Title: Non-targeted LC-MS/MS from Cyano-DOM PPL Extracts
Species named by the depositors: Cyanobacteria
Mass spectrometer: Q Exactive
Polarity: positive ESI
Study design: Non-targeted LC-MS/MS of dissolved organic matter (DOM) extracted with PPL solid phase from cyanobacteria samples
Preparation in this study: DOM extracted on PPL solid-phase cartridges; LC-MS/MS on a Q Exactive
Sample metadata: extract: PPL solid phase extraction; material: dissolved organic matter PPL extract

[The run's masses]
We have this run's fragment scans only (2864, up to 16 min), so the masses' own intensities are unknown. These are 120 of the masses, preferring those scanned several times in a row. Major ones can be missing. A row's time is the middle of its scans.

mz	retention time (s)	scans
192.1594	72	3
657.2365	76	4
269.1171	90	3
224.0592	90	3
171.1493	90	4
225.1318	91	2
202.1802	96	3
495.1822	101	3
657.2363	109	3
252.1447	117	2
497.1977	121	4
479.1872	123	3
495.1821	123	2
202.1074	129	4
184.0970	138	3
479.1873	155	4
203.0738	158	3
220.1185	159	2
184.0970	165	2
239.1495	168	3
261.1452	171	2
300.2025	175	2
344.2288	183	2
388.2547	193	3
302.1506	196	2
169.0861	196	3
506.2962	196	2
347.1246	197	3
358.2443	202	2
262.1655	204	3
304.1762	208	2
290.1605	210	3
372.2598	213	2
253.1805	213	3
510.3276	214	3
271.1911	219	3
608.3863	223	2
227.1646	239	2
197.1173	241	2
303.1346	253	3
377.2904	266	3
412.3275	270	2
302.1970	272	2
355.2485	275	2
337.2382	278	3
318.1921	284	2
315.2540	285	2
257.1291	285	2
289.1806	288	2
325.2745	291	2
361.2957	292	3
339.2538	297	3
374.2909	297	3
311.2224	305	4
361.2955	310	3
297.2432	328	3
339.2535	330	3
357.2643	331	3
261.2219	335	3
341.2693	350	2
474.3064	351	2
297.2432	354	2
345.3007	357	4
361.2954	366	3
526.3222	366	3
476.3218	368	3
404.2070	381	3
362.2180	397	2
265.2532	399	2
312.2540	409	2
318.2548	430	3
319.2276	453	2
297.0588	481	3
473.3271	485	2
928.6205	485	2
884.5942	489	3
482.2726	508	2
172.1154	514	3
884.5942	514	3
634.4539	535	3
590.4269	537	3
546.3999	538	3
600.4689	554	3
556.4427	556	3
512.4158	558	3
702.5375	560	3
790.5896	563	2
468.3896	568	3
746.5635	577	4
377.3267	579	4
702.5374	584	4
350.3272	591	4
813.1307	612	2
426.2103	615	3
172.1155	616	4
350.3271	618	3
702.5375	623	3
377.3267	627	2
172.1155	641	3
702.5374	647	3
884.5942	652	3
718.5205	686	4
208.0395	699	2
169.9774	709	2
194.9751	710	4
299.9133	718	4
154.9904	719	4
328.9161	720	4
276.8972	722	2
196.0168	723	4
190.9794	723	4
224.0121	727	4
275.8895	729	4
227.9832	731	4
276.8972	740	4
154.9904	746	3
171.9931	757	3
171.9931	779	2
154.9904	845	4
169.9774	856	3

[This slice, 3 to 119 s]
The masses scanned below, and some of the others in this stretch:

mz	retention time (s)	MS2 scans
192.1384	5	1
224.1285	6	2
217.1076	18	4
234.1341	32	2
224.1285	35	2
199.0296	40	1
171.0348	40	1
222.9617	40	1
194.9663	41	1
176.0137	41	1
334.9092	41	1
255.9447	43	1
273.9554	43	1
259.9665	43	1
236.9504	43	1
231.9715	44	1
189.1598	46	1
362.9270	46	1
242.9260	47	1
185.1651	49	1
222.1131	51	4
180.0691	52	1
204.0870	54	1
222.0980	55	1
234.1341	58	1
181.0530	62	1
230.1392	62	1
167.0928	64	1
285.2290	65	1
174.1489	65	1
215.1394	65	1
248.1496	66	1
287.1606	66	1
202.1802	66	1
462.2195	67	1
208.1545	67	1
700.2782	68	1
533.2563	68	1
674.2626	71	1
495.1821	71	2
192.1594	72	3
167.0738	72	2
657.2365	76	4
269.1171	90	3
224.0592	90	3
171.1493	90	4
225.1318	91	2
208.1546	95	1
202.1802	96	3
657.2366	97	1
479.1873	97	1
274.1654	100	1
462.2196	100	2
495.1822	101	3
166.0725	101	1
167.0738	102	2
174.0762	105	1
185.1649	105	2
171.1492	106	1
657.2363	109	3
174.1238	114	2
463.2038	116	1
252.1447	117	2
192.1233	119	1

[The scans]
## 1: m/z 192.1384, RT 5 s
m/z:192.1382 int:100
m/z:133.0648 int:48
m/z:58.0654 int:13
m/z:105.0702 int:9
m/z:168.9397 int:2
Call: The ion is C12H18NO+. Estimated probability 0.91.
Assigned peaks:
  58.0654 C3H8N+
  105.0702 C8H9+
  133.0648 C9H9O+
  192.1382 precursor

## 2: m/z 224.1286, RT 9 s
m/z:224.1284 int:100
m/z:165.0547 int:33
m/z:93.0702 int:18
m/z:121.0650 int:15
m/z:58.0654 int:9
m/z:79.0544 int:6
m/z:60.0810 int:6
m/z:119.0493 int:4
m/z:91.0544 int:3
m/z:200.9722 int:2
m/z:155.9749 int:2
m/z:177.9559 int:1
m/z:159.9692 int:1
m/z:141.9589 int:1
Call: The ion is C12H18NO3+. Estimated probability 1.00.
Candidates for C12H18NO3 [M]+, with the chance of each:
  tyrosine betaine, C[N+](C)(C)C(Cc1ccc(O)cc1)C(=O)O 10%
  C[N+](C)(C)CC(OC(=O)O)c1ccccc1 (in silico) 5%
  none of these 85%
Assigned peaks:
  58.0654 C3H8N+
  60.0810 C3H10N+
  79.0544 C6H7+
  91.0544 C7H7+
  93.0702 C7H9+
  119.0493 C8H7O+
  121.0650 C8H9O+
  165.0547 C9H9O3+
  224.1284 precursor

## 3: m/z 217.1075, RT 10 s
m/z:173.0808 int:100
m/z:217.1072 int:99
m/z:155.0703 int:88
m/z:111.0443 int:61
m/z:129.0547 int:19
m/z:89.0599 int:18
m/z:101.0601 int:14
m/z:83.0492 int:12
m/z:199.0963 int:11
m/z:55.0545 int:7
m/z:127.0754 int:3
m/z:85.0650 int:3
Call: The ion is C10H17O5+. Estimated probability 0.99.
Assigned peaks:
  55.0545 C4H7+
  83.0492 C5H7O+
  89.0599 C4H9O2+
  101.0601 C5H9O2+
  111.0443 C6H7O2+
  129.0547 C6H9O3+
  155.0703 C8H11O3+
  173.0808 C8H13O4+
  199.0963 C10H15O4+
  217.1072 precursor

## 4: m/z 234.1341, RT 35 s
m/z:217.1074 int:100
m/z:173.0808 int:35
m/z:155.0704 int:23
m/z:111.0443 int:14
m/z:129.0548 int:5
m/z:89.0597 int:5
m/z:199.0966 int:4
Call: The ion is C10H20NO5+. Estimated probability 1.00.
Assigned peaks:
  89.0597 C4H9O2+
  111.0443 C6H7O2+
  129.0548 C6H9O3+
  155.0704 C8H11O3+
  173.0808 C8H13O4+
  199.0966 C10H15O4+
  217.1074 C10H17O5+

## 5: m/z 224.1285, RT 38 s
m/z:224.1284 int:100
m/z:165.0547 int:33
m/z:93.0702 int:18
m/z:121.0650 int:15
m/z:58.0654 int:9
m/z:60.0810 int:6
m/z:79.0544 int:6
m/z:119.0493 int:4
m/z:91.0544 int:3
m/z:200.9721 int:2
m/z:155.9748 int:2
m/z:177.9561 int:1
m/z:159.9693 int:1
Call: The ion is C12H18NO3+. Estimated probability 1.00.
Candidates for C12H18NO3 [M]+, with the chance of each:
  tyrosine betaine, C[N+](C)(C)C(Cc1ccc(O)cc1)C(=O)O 10%
  C[N+](C)(C)CC(OC(=O)O)c1ccccc1 (in silico) 5%
  none of these 85%
Assigned peaks:
  58.0654 C3H8N+
  60.0810 C3H10N+
  79.0544 C6H7+
  91.0544 C7H7+
  93.0702 C7H9+
  119.0493 C8H7O+
  121.0650 C8H9O+
  165.0547 C9H9O3+
  224.1284 precursor

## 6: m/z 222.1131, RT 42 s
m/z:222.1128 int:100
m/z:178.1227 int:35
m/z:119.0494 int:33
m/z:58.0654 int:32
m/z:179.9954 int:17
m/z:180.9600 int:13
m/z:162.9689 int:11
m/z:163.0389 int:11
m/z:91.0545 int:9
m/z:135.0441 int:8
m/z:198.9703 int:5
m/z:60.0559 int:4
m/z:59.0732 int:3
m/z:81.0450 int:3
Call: The ion is C12H16NO3+. Estimated probability 1.00.
Assigned peaks:
  58.0654 C3H8N+
  91.0545 C7H7+
  119.0494 C8H7O+
  135.0441 C8H7O2+
  163.0389 C9H7O3+
  178.1227 C11H16NO+
  222.1128 precursor

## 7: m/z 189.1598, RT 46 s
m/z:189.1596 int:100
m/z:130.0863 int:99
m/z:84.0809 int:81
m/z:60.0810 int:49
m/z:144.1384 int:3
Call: The ion is C9H21N2O2+. Estimated probability 1.00.
Assigned peaks:
  60.0810 C3H10N+
  84.0809 C5H10N+
  130.0863 C6H12NO2+
  189.1596 precursor

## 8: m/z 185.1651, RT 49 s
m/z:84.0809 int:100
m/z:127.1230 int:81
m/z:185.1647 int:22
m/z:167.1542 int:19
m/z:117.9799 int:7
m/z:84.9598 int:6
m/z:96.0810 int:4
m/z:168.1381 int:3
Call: The ion is C10H21N2O+. Estimated probability 0.98.
Assigned peaks:
  84.0809 C5H10N+
  96.0810 C6H10N+
  127.1230 C7H15N2+
  167.1542 C10H19N2+
  185.1647 precursor

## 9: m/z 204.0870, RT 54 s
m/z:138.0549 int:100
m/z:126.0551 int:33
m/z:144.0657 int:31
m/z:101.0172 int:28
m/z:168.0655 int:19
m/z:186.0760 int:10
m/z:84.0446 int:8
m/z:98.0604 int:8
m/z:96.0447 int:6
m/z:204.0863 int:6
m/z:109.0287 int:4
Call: The ion is C8H14NO5+. Estimated probability 1.00.
Assigned peaks:
  84.0446 C4H6NO+
  96.0447 C5H6NO+
  98.0604 C5H8NO+
  126.0551 C6H8NO2+
  138.0549 C7H8NO2+
  144.0657 C6H10NO3+
  168.0655 C8H10NO3+
  186.0760 C8H12NO4+
  204.0863 precursor

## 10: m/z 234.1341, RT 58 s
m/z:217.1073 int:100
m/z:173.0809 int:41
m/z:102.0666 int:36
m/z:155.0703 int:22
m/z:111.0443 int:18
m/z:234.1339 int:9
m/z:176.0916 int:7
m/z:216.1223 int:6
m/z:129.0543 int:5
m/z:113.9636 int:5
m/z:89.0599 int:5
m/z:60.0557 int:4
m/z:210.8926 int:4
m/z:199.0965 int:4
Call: [M+NH4]+ of C10H16O5; probably Lactone G (AA-DEG), O=C1CCCCC(=O)OCCOCCO1 or a near isomer. Estimated probability 0.80.
Candidates for C10H16O5 [M+NH4]+, with the chance of each:
  Lactone G (AA-DEG), O=C1CCCCC(=O)OCCOCCO1 41%
  none of these 59%
Assigned peaks:
  89.0599 C4H9O2+
  111.0443 C6H7O2+
  129.0543 C6H9O3+
  155.0703 C8H11O3+
  173.0809 C8H13O4+
  176.0916 C7H14NO4+
  216.1223 C10H18NO4+
  217.1073 C10H17O5+
  234.1339 precursor

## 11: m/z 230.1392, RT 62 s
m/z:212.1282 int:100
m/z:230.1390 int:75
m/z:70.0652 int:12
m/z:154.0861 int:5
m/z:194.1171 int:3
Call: Ion C11H20NO4+, likely [M+H]+ of C11H19NO4; structure open. Estimated probability 0.89.
Assigned peaks:
  70.0652 C4H8N+
  154.0861 C8H12NO2+
  212.1282 C11H18NO3+
  230.1390 precursor

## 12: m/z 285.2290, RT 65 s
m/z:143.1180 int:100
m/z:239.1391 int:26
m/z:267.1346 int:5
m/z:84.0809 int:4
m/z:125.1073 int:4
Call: The ion at 143.1180 would be the monomer if this is a proton-bound dimer. By mass alone: 143.1180 C7H15N2O+. Ranked ion formulas (unconfirmed): C14H29N4O2+, score 0.18. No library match.

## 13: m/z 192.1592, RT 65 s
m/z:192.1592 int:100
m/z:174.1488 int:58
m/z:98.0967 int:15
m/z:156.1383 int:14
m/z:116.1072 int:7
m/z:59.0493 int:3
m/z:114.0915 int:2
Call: Neutral formula C9H21NO3 ([M+H]+); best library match Triisopropanolamine, SMILES CC(O)CN(CC(C)O)CC(C)O.
Assigned peaks:
  59.0493 C3H7O+
  98.0967 C6H12N+
  114.0915 C6H12NO+
  116.1072 C6H14NO+
  156.1383 C9H18NO+
  174.1488 C9H20NO2+
  192.1592 precursor

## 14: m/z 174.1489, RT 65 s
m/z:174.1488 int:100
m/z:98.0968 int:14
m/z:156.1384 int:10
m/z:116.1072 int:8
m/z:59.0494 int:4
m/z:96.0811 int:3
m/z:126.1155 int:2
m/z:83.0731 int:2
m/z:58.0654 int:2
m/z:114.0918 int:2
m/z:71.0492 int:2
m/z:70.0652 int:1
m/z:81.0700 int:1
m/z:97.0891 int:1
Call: The ion is C9H20NO2+. Estimated probability 1.00.
Assigned peaks:
  58.0654 C3H8N+
  59.0494 C3H7O+
  70.0652 C4H8N+
  71.0492 C4H7O+
  81.0700 C6H9+
  96.0811 C6H10N+
  98.0968 C6H12N+
  114.0918 C6H12NO+
  116.1072 C6H14NO+
  156.1384 C9H18NO+
  174.1488 precursor

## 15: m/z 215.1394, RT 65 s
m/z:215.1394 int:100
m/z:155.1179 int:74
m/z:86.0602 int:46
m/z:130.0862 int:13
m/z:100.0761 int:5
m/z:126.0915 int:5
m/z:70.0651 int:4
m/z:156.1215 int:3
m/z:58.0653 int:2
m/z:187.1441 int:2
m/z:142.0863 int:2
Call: Ion C10H19N2O3+, likely [M+H]+ of C10H18N2O3; structure open. Estimated probability 0.90.
Candidates for C10H18N2O3 [M+H]+, with the chance of each:
  H-Pro-Val-OH, CC(C)C(NC(=O)C1CCCN1)C(=O)O 13%
  none of these 87%
Assigned peaks:
  70.0651 C4H8N+
  86.0602 C4H8NO+
  100.0761 C5H10NO+
  126.0915 C7H12NO+
  130.0862 C6H12NO2+
  155.1179 C8H15N2O+
  215.1394 precursor

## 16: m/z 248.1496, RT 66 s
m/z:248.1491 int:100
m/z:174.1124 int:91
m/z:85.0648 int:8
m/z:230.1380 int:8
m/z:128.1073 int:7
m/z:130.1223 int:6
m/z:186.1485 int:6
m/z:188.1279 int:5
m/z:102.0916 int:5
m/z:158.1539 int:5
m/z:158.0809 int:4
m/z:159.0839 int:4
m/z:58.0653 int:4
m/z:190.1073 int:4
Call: Ion C11H22NO5+, likely [M+H]+ of C11H21NO5; structure open. Estimated probability 0.72.
Assigned peaks:
  58.0653 C3H8N+
  85.0648 C5H9O+
  102.0916 C5H12NO+
  128.1073 C7H14NO+
  130.1223 C7H16NO+
  158.0809 C7H12NO3+
  158.1539 C9H20NO+
  174.1124 C8H16NO3+
  186.1485 C10H20NO2+
  188.1279 C9H18NO3+
  190.1073 C8H16NO4+
  230.1380 C11H20NO4+
  248.1491 precursor

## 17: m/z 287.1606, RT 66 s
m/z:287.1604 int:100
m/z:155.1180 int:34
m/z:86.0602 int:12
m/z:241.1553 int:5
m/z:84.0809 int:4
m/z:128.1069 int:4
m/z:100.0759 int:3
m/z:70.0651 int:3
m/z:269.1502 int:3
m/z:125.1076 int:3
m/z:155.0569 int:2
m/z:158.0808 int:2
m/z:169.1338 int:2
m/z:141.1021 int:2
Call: The ion is C13H23N2O5+. Estimated probability 0.95.
Assigned peaks:
  70.0651 C4H8N+
  84.0809 C5H10N+
  86.0602 C4H8NO+
  100.0759 C5H10NO+
  125.1076 C7H13N2+
  128.1069 C7H14NO+
  141.1021 C7H13N2O+
  155.1180 C8H15N2O+
  158.0808 C7H12NO3+
  169.1338 C9H17N2O+
  241.1553 C12H21N2O3+
  269.1502 C13H21N2O4+
  287.1604 precursor

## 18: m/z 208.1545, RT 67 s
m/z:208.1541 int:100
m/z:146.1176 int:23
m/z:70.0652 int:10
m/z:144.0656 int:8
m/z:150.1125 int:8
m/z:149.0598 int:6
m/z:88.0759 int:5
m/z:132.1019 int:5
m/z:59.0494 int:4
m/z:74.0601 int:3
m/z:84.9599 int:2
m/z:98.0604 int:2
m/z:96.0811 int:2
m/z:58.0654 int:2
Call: The ion is C9H22NO4+. Estimated probability 0.93.
Assigned peaks:
  58.0654 C3H8N+
  59.0494 C3H7O+
  70.0652 C4H8N+
  74.0601 C3H8NO+
  88.0759 C4H10NO+
  96.0811 C6H10N+
  98.0604 C5H8NO+
  132.1019 C6H14NO2+
  146.1176 C7H16NO2+
  150.1125 C6H16NO3+
  208.1541 precursor

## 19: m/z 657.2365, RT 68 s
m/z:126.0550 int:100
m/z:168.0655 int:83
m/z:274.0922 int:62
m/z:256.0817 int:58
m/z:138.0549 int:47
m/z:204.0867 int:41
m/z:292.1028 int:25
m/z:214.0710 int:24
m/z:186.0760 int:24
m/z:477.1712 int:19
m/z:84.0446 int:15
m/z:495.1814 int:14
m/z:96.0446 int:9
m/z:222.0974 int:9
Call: The ion is C25H41N2O18+. Estimated probability 1.00. Class: Organooxygen compounds.
Assigned peaks:
  84.0446 C4H6NO+
  96.0446 C5H6NO+
  126.0550 C6H8NO2+
  138.0549 C7H8NO2+
  168.0655 C8H10NO3+
  186.0760 C8H12NO4+
  204.0867 C8H14NO5+
  214.0710 C9H12NO5+
  222.0974 C8H16NO6+
  256.0817 C11H14NO6+
  274.0922 C11H16NO7+
  292.1028 C11H18NO8+
  477.1712 C19H29N2O12+
  495.1814 C19H31N2O13+

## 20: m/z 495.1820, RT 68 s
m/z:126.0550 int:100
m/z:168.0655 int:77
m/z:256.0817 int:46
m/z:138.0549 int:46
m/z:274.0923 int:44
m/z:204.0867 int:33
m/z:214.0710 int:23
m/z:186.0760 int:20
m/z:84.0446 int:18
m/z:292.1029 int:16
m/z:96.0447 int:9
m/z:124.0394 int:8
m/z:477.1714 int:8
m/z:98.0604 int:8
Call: The ion is C19H31N2O13+. Estimated probability 0.99.
Assigned peaks:
  84.0446 C4H6NO+
  96.0447 C5H6NO+
  98.0604 C5H8NO+
  124.0394 C6H6NO2+
  126.0550 C6H8NO2+
  138.0549 C7H8NO2+
  168.0655 C8H10NO3+
  186.0760 C8H12NO4+
  204.0867 C8H14NO5+
  214.0710 C9H12NO5+
  256.0817 C11H14NO6+
  274.0923 C11H16NO7+
  292.1029 C11H18NO8+
  477.1714 C19H29N2O12+

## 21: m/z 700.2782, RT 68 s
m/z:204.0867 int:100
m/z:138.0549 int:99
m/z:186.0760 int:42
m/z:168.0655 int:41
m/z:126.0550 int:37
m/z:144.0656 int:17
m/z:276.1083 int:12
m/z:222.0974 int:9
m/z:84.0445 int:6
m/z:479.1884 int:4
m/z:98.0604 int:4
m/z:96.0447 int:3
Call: Ion C27H46N3O18+, likely [M+H]+ of C27H45N3O18; structure open. Estimated probability 0.99. Class: Organooxygen compounds.
Candidates for C27H45N3O18 [M+H]+, with the chance of each:
  CC(=O)NC1C(O)OC(CO)C(OC2OC(CO)C(OC3OC(CO)C(O)C(O)C3NC(C)=O)C(OC(C)C(=O)O)C2NC(C)=O)C1O 47%
  none of these 53%
Assigned peaks:
  84.0445 C4H6NO+
  126.0550 C6H8NO2+
  138.0549 C7H8NO2+
  144.0656 C6H10NO3+
  168.0655 C8H10NO3+
  186.0760 C8H12NO4+
  204.0867 C8H14NO5+
  222.0974 C8H16NO6+
  276.1083 C11H18NO7+
  479.1884 C19H31N2O12+

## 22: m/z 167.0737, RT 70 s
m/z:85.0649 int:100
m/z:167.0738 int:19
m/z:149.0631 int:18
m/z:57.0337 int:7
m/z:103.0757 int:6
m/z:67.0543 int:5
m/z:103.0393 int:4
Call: Ion C6H15O3S+, likely [M+H]+ of C6H14O3S; structure open. Estimated probability 0.98.
Candidates for C6H14O3S [M+H]+, with the chance of each:
  C[S+]([O-])CCC(O)CCO (in silico) 15%
  CC(O)C(O)CC[S+](C)[O-] (in silico) 6%
  none of these 79%
Assigned peaks:
  57.0337 C3H5O+
  67.0543 C5H7+
  85.0649 C5H9O+
  103.0393 C4H7O3+
  103.0757 C5H11O2+
  149.0631 C6H13O2S+
  167.0738 precursor

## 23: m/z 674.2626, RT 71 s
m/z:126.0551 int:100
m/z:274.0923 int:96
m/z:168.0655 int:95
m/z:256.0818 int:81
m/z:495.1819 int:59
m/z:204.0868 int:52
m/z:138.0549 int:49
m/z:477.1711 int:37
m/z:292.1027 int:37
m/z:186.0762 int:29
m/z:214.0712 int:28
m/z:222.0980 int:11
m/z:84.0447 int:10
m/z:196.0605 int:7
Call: The ion is C25H44N3O18+. Estimated probability 1.00.
Assigned peaks:
  84.0447 C4H6NO+
  126.0551 C6H8NO2+
  138.0549 C7H8NO2+
  168.0655 C8H10NO3+
  186.0762 C8H12NO4+
  196.0605 C9H10NO4+
  204.0868 C8H14NO5+
  214.0712 C9H12NO5+
  222.0980 C8H16NO6+
  256.0818 C11H14NO6+
  274.0923 C11H16NO7+
  292.1027 C11H18NO8+
  477.1711 C19H29N2O12+
  495.1819 C19H31N2O13+

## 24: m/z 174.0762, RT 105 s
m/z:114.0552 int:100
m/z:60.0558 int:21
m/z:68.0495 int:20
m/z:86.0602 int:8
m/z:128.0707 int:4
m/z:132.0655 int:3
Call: The ion is C7H12NO4+. Estimated probability 1.00. Class: Carboxylic acids and derivatives.
Assigned peaks:
  68.0495 C4H6N+
  86.0602 C4H8NO+
  114.0552 C5H8NO2+

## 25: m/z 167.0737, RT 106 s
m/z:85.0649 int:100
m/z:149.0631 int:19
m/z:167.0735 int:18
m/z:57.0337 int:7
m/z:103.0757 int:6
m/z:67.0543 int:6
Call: Ion C6H15O3S+, likely [M+H]+ of C6H14O3S; structure open. Estimated probability 0.98.
Candidates for C6H14O3S [M+H]+, with the chance of each:
  C[S+]([O-])CCC(O)CCO (in silico) 15%
  CC(O)C(O)CC[S+](C)[O-] (in silico) 6%
  none of these 79%
Assigned peaks:
  57.0337 C3H5O+
  67.0543 C5H7+
  85.0649 C5H9O+
  103.0757 C5H11O2+
  149.0631 C6H13O2S+
  167.0735 precursor

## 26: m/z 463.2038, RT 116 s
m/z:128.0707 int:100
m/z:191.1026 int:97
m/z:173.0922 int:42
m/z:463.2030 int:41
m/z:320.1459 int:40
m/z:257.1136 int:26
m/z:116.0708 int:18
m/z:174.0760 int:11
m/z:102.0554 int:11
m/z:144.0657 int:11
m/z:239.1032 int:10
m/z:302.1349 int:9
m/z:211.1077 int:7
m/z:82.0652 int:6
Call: Ion C18H31N4O10+, likely [M+H]+ of C18H30N4O10; structure open. Estimated probability 0.97.
Candidates for C18H30N4O10 [M+H]+, with the chance of each:
  CC(O)C(=O)NC(C)C(=O)NC(CCC(=O)NC(CCCC(N)C(=O)O)C(=O)O)C(=O)O (in silico) 22%
  none of these 78%
Assigned peaks:
  82.0652 C5H8N+
  102.0554 C4H8NO2+
  116.0708 C5H10NO2+
  128.0707 C6H10NO2+
  144.0657 C6H10NO3+
  173.0922 C7H13N2O3+
  174.0760 C7H12NO4+
  191.1026 C7H15N2O4+
  211.1077 C10H15N2O3+
  239.1032 C11H15N2O4+
  257.1136 C11H17N2O5+
  302.1349 C12H20N3O6+
  320.1459 C12H22N3O7+
  463.2030 precursor

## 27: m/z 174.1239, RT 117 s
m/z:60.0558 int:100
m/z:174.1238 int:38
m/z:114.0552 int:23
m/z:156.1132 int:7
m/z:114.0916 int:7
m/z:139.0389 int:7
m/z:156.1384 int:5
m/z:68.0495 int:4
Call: Ion C7H16N3O2+, likely [M+H]+ of C7H15N3O2; structure open. Estimated probability 0.93.
Assigned peaks:
  114.0552 C5H8NO2+
  114.0916 C6H12NO+
  156.1132 C7H14N3O+
  174.1238 precursor

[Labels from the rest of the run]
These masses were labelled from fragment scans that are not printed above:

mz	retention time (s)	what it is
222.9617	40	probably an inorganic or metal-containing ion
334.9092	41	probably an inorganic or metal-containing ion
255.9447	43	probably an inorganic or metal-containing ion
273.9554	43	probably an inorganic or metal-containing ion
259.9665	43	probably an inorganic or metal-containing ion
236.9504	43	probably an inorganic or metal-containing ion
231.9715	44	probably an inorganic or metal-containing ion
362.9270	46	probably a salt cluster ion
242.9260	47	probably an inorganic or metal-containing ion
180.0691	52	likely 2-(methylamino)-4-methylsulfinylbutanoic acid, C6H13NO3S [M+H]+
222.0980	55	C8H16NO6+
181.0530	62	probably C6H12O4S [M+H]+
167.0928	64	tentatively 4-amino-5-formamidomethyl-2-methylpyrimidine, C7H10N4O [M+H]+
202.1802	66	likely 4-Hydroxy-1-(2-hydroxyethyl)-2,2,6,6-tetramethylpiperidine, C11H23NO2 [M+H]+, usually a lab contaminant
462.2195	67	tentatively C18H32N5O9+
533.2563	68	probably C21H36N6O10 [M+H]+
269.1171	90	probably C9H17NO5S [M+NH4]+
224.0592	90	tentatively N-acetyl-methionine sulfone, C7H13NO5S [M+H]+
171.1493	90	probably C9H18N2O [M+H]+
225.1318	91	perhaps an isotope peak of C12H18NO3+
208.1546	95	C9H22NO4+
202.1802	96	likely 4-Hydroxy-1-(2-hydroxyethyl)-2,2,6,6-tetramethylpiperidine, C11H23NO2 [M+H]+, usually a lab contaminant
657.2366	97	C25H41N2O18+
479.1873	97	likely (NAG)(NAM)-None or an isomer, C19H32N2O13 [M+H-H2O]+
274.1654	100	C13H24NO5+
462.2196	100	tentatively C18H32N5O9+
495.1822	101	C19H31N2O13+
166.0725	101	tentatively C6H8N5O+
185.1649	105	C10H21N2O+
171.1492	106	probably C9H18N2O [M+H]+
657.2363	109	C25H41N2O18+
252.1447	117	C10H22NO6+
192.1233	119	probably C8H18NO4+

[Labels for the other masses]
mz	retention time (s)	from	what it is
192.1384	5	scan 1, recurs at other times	C12H18NO+ (perhaps background, or a peak's tail)
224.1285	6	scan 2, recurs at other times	C12H18NO3+ (perhaps background, or a peak's tail)
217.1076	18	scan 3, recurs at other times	C10H17O5+ (perhaps background, or a peak's tail)
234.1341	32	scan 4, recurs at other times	C10H20NO5+ (perhaps background, or a peak's tail)
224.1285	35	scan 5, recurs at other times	C12H18NO3+ (perhaps background, or a peak's tail)
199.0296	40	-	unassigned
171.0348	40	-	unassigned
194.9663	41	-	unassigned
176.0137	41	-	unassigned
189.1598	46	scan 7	C9H21N2O2+
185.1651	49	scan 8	C10H21N2O+
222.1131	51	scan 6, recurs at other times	C12H16NO3+ (perhaps background, or a peak's tail)
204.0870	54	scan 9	C8H14NO5+
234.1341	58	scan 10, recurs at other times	likely Lactone G (AA-DEG) or an isomer, C10H16O5 [M+NH4]+, usually a lab contaminant (perhaps background, or a peak's tail)
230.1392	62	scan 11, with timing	probably [M+H-H2O]+ of the molecule that gives 248.1496 (C11H21NO5)
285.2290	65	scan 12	unassigned
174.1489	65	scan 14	C9H20NO2+
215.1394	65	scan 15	probably C10H18N2O3 [M+H]+
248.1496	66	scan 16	probably C11H21NO5 [M+H]+
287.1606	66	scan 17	C13H23N2O5+
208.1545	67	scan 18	C9H22NO4+
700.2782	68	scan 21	probably C27H45N3O18 [M+H]+
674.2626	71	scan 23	C25H44N3O18+
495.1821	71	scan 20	C19H31N2O13+
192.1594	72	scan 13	putatively Triisopropanolamine, C9H21NO3 [M+H]+, usually a lab contaminant
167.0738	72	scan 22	probably C6H14O3S [M+H]+
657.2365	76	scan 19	C25H41N2O18+
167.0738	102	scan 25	probably C6H14O3S [M+H]+
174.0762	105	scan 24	C7H12NO4+
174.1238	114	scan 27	probably C7H15N3O2 [M+H]+
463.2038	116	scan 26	probably C18H30N4O10 [M+H]+

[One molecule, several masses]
- At 66 s, 2 masses probably come from one molecule, C11H21NO5: 248.1496 [M+H]+ and 230.1392 [M+H-H2O]+.